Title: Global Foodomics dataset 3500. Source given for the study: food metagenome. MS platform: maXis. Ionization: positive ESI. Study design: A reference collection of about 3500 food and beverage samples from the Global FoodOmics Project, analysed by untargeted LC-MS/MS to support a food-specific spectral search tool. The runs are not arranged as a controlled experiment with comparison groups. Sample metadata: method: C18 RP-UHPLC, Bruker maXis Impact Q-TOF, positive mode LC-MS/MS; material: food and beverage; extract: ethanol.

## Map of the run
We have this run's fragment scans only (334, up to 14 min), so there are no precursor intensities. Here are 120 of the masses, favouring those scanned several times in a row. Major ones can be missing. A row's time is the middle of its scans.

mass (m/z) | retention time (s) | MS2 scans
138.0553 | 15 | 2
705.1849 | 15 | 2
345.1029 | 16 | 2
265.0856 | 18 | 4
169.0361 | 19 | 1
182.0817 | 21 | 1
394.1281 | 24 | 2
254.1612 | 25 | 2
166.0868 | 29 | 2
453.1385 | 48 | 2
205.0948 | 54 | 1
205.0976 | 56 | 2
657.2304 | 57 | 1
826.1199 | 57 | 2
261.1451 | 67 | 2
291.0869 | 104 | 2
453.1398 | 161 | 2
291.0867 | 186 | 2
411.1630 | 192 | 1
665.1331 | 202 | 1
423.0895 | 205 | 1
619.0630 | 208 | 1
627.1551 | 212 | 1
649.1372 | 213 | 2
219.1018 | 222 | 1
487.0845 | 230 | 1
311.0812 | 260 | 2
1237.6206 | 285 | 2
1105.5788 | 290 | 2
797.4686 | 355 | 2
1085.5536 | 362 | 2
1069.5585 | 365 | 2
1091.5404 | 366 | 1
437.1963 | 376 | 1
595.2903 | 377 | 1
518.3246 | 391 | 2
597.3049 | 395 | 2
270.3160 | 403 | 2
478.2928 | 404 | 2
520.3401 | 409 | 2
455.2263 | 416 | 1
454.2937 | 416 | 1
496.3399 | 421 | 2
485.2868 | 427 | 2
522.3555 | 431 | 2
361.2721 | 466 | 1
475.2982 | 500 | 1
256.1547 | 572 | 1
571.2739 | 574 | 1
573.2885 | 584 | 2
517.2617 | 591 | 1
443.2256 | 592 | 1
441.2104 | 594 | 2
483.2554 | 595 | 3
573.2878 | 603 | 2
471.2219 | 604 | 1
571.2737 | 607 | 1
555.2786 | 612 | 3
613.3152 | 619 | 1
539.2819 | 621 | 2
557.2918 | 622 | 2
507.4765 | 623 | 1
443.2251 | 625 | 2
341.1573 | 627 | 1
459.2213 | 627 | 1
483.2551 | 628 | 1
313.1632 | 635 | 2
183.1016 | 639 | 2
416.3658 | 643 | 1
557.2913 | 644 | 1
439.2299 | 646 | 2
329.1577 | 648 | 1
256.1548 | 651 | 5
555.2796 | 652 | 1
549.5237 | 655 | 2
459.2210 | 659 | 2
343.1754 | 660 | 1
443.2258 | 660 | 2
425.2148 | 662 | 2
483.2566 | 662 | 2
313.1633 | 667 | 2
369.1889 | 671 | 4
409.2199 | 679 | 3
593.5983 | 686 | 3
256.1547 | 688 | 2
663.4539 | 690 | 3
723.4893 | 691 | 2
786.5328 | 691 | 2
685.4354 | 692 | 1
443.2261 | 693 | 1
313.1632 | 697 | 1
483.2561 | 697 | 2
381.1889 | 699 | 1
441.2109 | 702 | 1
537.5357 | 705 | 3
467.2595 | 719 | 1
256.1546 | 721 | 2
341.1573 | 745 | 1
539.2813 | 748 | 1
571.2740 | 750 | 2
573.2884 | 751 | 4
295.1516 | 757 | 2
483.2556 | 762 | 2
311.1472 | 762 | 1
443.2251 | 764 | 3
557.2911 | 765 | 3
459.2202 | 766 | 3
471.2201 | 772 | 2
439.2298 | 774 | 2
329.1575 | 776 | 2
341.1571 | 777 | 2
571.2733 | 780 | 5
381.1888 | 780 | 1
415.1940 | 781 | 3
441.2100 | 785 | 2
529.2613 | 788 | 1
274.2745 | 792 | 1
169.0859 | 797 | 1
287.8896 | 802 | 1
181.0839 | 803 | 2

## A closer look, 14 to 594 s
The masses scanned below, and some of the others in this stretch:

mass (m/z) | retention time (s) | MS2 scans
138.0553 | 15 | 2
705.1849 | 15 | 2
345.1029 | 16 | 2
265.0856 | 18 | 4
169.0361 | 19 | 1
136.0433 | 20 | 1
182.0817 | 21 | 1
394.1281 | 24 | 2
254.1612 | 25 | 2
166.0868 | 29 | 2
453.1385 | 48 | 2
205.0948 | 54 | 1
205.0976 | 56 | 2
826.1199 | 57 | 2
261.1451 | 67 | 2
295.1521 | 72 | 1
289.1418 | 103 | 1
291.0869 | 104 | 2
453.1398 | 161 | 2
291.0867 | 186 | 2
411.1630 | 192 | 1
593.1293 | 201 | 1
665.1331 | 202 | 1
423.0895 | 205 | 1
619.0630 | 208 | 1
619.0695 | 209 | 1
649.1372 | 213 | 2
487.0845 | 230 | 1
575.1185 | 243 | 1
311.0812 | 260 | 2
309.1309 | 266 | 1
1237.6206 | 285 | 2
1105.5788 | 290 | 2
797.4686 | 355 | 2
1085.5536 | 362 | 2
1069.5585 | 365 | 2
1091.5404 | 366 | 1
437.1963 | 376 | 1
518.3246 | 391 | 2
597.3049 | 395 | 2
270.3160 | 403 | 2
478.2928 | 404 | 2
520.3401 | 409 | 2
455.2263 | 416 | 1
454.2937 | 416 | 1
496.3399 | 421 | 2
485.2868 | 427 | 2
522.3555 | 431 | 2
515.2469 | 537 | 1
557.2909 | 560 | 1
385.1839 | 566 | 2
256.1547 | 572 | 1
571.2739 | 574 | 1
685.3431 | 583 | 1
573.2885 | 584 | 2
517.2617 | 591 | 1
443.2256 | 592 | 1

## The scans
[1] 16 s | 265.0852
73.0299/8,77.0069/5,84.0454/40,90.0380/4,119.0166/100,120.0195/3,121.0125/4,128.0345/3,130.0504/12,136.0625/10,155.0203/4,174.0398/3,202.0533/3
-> [M+H]+ of C9H16N2O5S, probably Glutamyl-S-methylcysteine, CSCC(NC(=O)CCC(N)C(=O)O)C(=O)O. Confidence 0.71.
Assigned peaks: 84.0454 = C4H6NO+; 119.0166 = C4H7O2S+ (piece *C(CSC)C(=O)O); 130.0504 = C5H8NO3+ (piece *C(=O)CCC(N)C(=O)O)
Structure candidates for C9H16N2O5S [M+H]+, most likely first: Glutamyl-S-methylcysteine, CSCC(NC(=O)CCC(N)C(=O)O)C(=O)O: 0.71; other: 0.29

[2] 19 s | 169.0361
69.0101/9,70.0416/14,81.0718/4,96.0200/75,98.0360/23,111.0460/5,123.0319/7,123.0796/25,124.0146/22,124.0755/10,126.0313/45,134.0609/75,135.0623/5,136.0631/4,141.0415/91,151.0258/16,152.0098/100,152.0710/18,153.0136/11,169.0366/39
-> [M+H]+ of C5H4N4O3, probably Uric acid, O=c1[nH]c(=O)c2[nH]c(O)nc2[nH]1. This scan alone may not settle the call. Confidence 0.77.
Assigned peaks: 96.0200 = C3H2N3O+; 98.0360 = C3H4N3O+; 124.0146 = C4H2N3O2+; 126.0313 = C4H4N3O2+; 141.0415 = C4H5N4O2+; 151.0258 = C5H3N4O2+; 169.0366 = precursor
Structure candidates for C5H4N4O3 [M+H]+, most likely first: Uric acid, O=c1[nH]c(=O)c2[nH]c(O)nc2[nH]1: 0.77; other: 0.23

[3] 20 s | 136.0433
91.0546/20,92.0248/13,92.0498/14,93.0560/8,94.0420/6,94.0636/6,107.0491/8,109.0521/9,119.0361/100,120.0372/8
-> No confident match or formula.

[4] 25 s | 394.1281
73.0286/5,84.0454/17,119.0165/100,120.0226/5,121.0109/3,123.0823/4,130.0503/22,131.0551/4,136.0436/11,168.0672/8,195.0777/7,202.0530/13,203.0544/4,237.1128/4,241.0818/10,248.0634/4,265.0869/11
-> [M+H]+ of C14H23N3O8S, probably CSCC(NC(=O)CCC(NC(=O)CCC(N)C(=O)O)C(=O)O)C(=O)O. Confidence 0.76.
Assigned peaks: 73.0286 = C3H5O2+; 84.0454 = C4H6NO+; 119.0165 = C4H7O2S+ (piece *C(CSC)C(=O)O); 130.0503 = C5H8NO3+ (piece *C(=O)CCC(N)C(=O)O); 136.0436 = C4H10NO2S+ (piece *NC(CSC)C(=O)O); 168.0672 = C8H10NO3+; 195.0777 = C9H11N2O3+; 241.0818 = C10H13N2O5+; 265.0869 = C9H17N2O5S+ (piece *NC(CCC(=O)NC(CSC)C(=O)O)C(=O)O)
Structure candidates for C14H23N3O8S [M+H]+, most likely first: CSCC(NC(=O)CCC(NC(=O)CCC(N)C(=O)O)C(=O)O)C(=O)O: 0.76; other: 0.24

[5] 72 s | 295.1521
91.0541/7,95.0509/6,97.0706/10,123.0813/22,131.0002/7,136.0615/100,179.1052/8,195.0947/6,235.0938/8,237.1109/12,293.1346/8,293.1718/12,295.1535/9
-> Small ions: 91.0541 C7H7+.

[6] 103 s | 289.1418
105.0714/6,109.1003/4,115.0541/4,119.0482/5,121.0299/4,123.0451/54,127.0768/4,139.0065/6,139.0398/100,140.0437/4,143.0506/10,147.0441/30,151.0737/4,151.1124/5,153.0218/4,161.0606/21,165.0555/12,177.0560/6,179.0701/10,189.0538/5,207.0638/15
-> Small ions: 139.0398 C7H7O3+.

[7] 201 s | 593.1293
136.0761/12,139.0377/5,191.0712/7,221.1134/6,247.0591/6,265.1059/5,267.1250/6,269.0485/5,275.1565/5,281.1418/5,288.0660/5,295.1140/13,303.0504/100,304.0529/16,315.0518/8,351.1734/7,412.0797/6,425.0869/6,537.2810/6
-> Ion formula probably C30H25O13+. Confidence 0.55.
Assigned peaks: 191.0712 = C11H11O3+; 295.1140 = C22H15O+; 303.0504 = C15H11O7+; 315.0518 = C16H11O7+; 425.0869 = C22H17O9+

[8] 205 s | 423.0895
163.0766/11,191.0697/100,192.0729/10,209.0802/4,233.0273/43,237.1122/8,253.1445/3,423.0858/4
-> Likely formula C17H20O11 ([M+Na]+, ion C17H20NaO11+). This scan alone may not settle the call. Confidence 0.86.
Assigned peaks: 163.0766 = C10H11O2+; 191.0697 = C9H12NaO3+; 233.0273 = C6H10NaO8+
Structure candidates for C17H20O11 [M+Na]+, most likely first: COc1cc(C=CC(=O)OC(C(=O)O)C(O)C(OC)C(O)C(=O)O)ccc1O: 0.11; other: 0.89

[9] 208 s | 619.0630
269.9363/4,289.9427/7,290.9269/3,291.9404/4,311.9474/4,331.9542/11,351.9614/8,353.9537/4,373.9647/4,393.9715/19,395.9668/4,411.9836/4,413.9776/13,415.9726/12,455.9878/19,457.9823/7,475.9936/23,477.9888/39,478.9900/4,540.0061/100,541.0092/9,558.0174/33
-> Likely inorganic or metal-containing ion. Confidence 0.80.

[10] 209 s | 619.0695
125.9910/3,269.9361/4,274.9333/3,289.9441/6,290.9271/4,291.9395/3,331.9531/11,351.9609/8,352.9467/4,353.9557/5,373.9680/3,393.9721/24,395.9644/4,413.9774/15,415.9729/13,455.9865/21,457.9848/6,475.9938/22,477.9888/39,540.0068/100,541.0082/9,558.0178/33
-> Likely inorganic or metal-containing ion. Confidence 0.80.

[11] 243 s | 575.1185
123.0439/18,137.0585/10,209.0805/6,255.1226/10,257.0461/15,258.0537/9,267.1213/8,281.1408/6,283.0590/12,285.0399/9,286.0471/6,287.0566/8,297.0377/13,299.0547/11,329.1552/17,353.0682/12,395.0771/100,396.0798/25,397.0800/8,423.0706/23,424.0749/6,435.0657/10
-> [M+H]+ of C30H22O12; best candidate, uncertain: O=C1Oc2cc(O)c3c(c2C12c1c(O)cc(O)cc1OC2c1ccc(O)c(O)c1)OC(c1ccc(O)c(O)c1)C(O)C3. Confidence 0.67.
Assigned peaks: 257.0461 = C14H9O5+; 285.0399 = C15H9O6+; 287.0566 = C15H11O6+; 299.0547 = C16H11O6+; 353.0682 = C19H13O7+; 395.0771 = C21H15O8+; 423.0706 = C22H15O9+
Structure candidates for C30H22O12 [M+H]+, most likely first: O=C1Oc2cc(O)c3c(c2C12c1c(O)cc(O)cc1OC2c1ccc(O)c(O)c1)OC(c1ccc(O)c(O)c1)C(O)C3: 0.67; O=C1c2c(O)cc(O)cc2OC12c1c(cc(O)c3c1OC(c1ccc(O)cc1O)C(O)C3)OC2c1ccc(O)cc1O: 0.05; other: 0.28

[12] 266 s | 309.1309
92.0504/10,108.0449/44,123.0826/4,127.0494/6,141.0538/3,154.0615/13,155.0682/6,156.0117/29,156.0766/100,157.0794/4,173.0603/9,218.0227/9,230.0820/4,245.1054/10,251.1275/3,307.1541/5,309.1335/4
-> Formula candidates: C12H17N6O4+ 0.19. Small ions: 156.0766 C6H10N3O2+, 154.0615 C6H8N3O2+, 108.0449 C6H6NO+, 92.0504 C6H6N+.

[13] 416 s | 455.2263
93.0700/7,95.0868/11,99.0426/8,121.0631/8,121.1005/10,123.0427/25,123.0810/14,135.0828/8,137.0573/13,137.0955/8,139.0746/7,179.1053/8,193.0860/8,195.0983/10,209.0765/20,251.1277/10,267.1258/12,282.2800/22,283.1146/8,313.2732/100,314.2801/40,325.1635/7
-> Small ions: 95.0868 C7H11+, 93.0700 C7H9+.

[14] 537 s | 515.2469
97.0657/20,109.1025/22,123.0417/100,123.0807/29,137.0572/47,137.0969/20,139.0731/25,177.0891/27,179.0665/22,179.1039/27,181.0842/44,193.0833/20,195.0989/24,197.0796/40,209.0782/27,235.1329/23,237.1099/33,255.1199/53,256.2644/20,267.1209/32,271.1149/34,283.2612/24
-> Ion formula probably C21H35N6O9+. This spectrum alone may not be enough to confirm it. Confidence 0.72.
Assigned peaks: 97.0657 = C6H9O+; 109.1025 = C8H13+; 137.0969 = C9H13O+; 177.0891 = C7H9N6+; 283.2612 = C14H31N6+

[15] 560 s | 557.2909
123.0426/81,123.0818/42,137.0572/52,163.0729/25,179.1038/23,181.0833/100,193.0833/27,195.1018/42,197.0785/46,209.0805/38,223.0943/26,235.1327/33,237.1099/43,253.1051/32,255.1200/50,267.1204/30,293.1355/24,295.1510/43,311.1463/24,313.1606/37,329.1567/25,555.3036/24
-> Unknown.

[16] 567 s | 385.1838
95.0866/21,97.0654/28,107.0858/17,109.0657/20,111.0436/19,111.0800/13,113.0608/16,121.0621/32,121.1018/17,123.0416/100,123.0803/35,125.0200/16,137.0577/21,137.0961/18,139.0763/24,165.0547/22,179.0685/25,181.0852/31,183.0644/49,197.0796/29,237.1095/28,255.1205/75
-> Formula candidates: C17H30NaO8+ 0.14. Small ions: 121.1018 C9H13+, 113.0608 C6H9O2+, 109.0657 C7H9O+, 107.0858 C8H11+, 97.0654 C6H9O+, 95.0866 C7H11+.

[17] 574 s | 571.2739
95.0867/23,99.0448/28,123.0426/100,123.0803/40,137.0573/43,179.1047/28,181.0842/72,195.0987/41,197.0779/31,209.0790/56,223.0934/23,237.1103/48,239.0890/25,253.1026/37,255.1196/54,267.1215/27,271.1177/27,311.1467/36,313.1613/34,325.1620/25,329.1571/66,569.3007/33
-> Small ions: 99.0448 C5H7O2+, 95.0867 C7H11+.

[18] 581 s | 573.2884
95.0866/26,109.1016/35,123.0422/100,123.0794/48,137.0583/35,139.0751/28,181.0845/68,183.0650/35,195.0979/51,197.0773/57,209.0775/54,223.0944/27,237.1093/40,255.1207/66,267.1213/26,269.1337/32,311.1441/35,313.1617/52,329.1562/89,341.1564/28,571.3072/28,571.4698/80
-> Small ions: 109.1016 C8H13+, 95.0866 C7H11+.

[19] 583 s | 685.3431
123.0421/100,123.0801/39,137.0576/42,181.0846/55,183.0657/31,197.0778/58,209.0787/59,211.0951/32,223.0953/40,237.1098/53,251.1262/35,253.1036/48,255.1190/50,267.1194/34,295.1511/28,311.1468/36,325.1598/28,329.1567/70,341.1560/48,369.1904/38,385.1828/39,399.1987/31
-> Unknown.

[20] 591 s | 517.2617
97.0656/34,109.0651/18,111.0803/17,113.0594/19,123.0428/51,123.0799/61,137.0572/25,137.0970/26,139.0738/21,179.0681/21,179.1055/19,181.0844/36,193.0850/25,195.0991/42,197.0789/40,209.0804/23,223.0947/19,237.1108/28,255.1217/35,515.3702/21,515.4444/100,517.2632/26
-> Small ions: 137.0970 C9H13O+, 97.0656 C6H9O+.

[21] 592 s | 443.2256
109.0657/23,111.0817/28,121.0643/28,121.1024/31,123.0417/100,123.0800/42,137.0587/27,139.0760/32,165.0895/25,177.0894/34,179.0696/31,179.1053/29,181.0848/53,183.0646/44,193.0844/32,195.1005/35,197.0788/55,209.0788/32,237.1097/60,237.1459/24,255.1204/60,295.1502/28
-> Likely formula C20H36O9 ([M+Na]+, ion C20H36NaO9+). Confidence 0.71.
Assigned peaks: 109.0657 = C7H9O+; 111.0817 = C7H11O+; 121.1024 = C9H13+; 139.0760 = C8H11O2+; 165.0895 = C8H14NaO2+; 177.0894 = C9H14NaO2+; 179.1053 = C9H16NaO2+; 193.0844 = C9H14NaO3+; 237.1459 = C12H22NaO3+

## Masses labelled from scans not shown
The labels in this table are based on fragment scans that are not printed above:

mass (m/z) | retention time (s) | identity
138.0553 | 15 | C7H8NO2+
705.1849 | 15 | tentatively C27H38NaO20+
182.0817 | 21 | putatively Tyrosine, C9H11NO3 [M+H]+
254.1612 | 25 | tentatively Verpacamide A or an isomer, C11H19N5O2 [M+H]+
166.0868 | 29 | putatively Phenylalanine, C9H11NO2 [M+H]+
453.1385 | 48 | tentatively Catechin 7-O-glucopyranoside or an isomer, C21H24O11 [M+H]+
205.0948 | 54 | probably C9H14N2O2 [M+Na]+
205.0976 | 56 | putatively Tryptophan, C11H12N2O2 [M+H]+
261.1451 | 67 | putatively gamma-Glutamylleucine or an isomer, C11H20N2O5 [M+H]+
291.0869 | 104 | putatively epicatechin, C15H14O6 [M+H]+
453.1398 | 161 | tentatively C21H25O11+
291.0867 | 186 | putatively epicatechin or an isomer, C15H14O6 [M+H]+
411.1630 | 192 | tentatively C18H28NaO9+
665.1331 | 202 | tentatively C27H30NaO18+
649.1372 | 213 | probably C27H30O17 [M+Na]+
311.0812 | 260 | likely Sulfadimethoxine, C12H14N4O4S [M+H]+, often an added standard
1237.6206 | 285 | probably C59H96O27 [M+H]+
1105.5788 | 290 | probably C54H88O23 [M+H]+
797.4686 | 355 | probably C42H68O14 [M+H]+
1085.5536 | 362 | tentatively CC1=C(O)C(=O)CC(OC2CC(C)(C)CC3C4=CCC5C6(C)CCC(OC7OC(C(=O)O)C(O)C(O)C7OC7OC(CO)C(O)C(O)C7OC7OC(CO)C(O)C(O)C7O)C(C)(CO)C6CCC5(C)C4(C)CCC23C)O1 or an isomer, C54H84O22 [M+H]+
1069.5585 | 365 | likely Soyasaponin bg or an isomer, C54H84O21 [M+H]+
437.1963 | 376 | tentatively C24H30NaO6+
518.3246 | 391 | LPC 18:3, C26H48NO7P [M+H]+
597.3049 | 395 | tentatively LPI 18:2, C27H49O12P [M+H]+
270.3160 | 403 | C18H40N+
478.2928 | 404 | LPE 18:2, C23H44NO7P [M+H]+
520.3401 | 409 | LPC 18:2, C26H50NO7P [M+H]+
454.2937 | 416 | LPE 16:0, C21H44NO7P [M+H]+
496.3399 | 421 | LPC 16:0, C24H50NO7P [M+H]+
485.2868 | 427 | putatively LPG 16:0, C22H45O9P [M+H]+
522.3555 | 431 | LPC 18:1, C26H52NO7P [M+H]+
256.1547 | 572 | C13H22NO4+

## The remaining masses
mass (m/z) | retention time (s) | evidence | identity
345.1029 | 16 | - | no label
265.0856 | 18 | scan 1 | likely Glutamyl-S-methylcysteine, C9H16N2O5S [M+H]+
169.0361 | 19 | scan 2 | likely Uric acid, C5H4N4O3 [M+H]+
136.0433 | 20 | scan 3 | no label
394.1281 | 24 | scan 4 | likely CSCC(NC(=O)CCC(NC(=O)CCC(N)C(=O)O)C(=O)O)C(=O)O, C14H23N3O8S [M+H]+
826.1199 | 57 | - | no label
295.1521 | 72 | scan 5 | no label
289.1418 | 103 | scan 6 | no label
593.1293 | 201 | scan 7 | tentatively C30H25O13+
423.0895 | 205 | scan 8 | probably C17H20O11 [M+Na]+
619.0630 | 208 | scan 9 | probably an inorganic or metal-containing ion
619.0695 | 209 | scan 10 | probably an inorganic or metal-containing ion
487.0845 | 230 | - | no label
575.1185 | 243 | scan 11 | tentatively O=C1Oc2cc(O)c3c(c2C12c1c(O)cc(O)cc1OC2c1ccc(O)c(O)c1)OC(c1ccc(O)c(O)c1)C(O)C3, C30H22O12 [M+H]+
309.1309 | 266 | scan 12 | no label
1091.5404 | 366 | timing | probably [M+Na]+ of the molecule that gives 1069.5585 (likely Soyasaponin bg or an isomer)
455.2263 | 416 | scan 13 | no label
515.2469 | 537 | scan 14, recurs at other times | tentatively C21H35N6O9+ (perhaps background, or a peak's tail)
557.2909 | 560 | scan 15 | no label
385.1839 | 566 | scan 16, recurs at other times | no label (perhaps background, or a peak's tail)
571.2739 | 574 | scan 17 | no label
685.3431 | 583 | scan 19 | no label
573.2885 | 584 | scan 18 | no label
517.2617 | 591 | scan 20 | no label
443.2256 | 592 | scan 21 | probably C20H36O9 [M+Na]+

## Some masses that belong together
- At 365 s, 2 masses probably come from one molecule, likely Soyasaponin bg or an isomer (C54H84O21): 1069.5585 [M+H]+ and 1091.5404 [M+Na]+.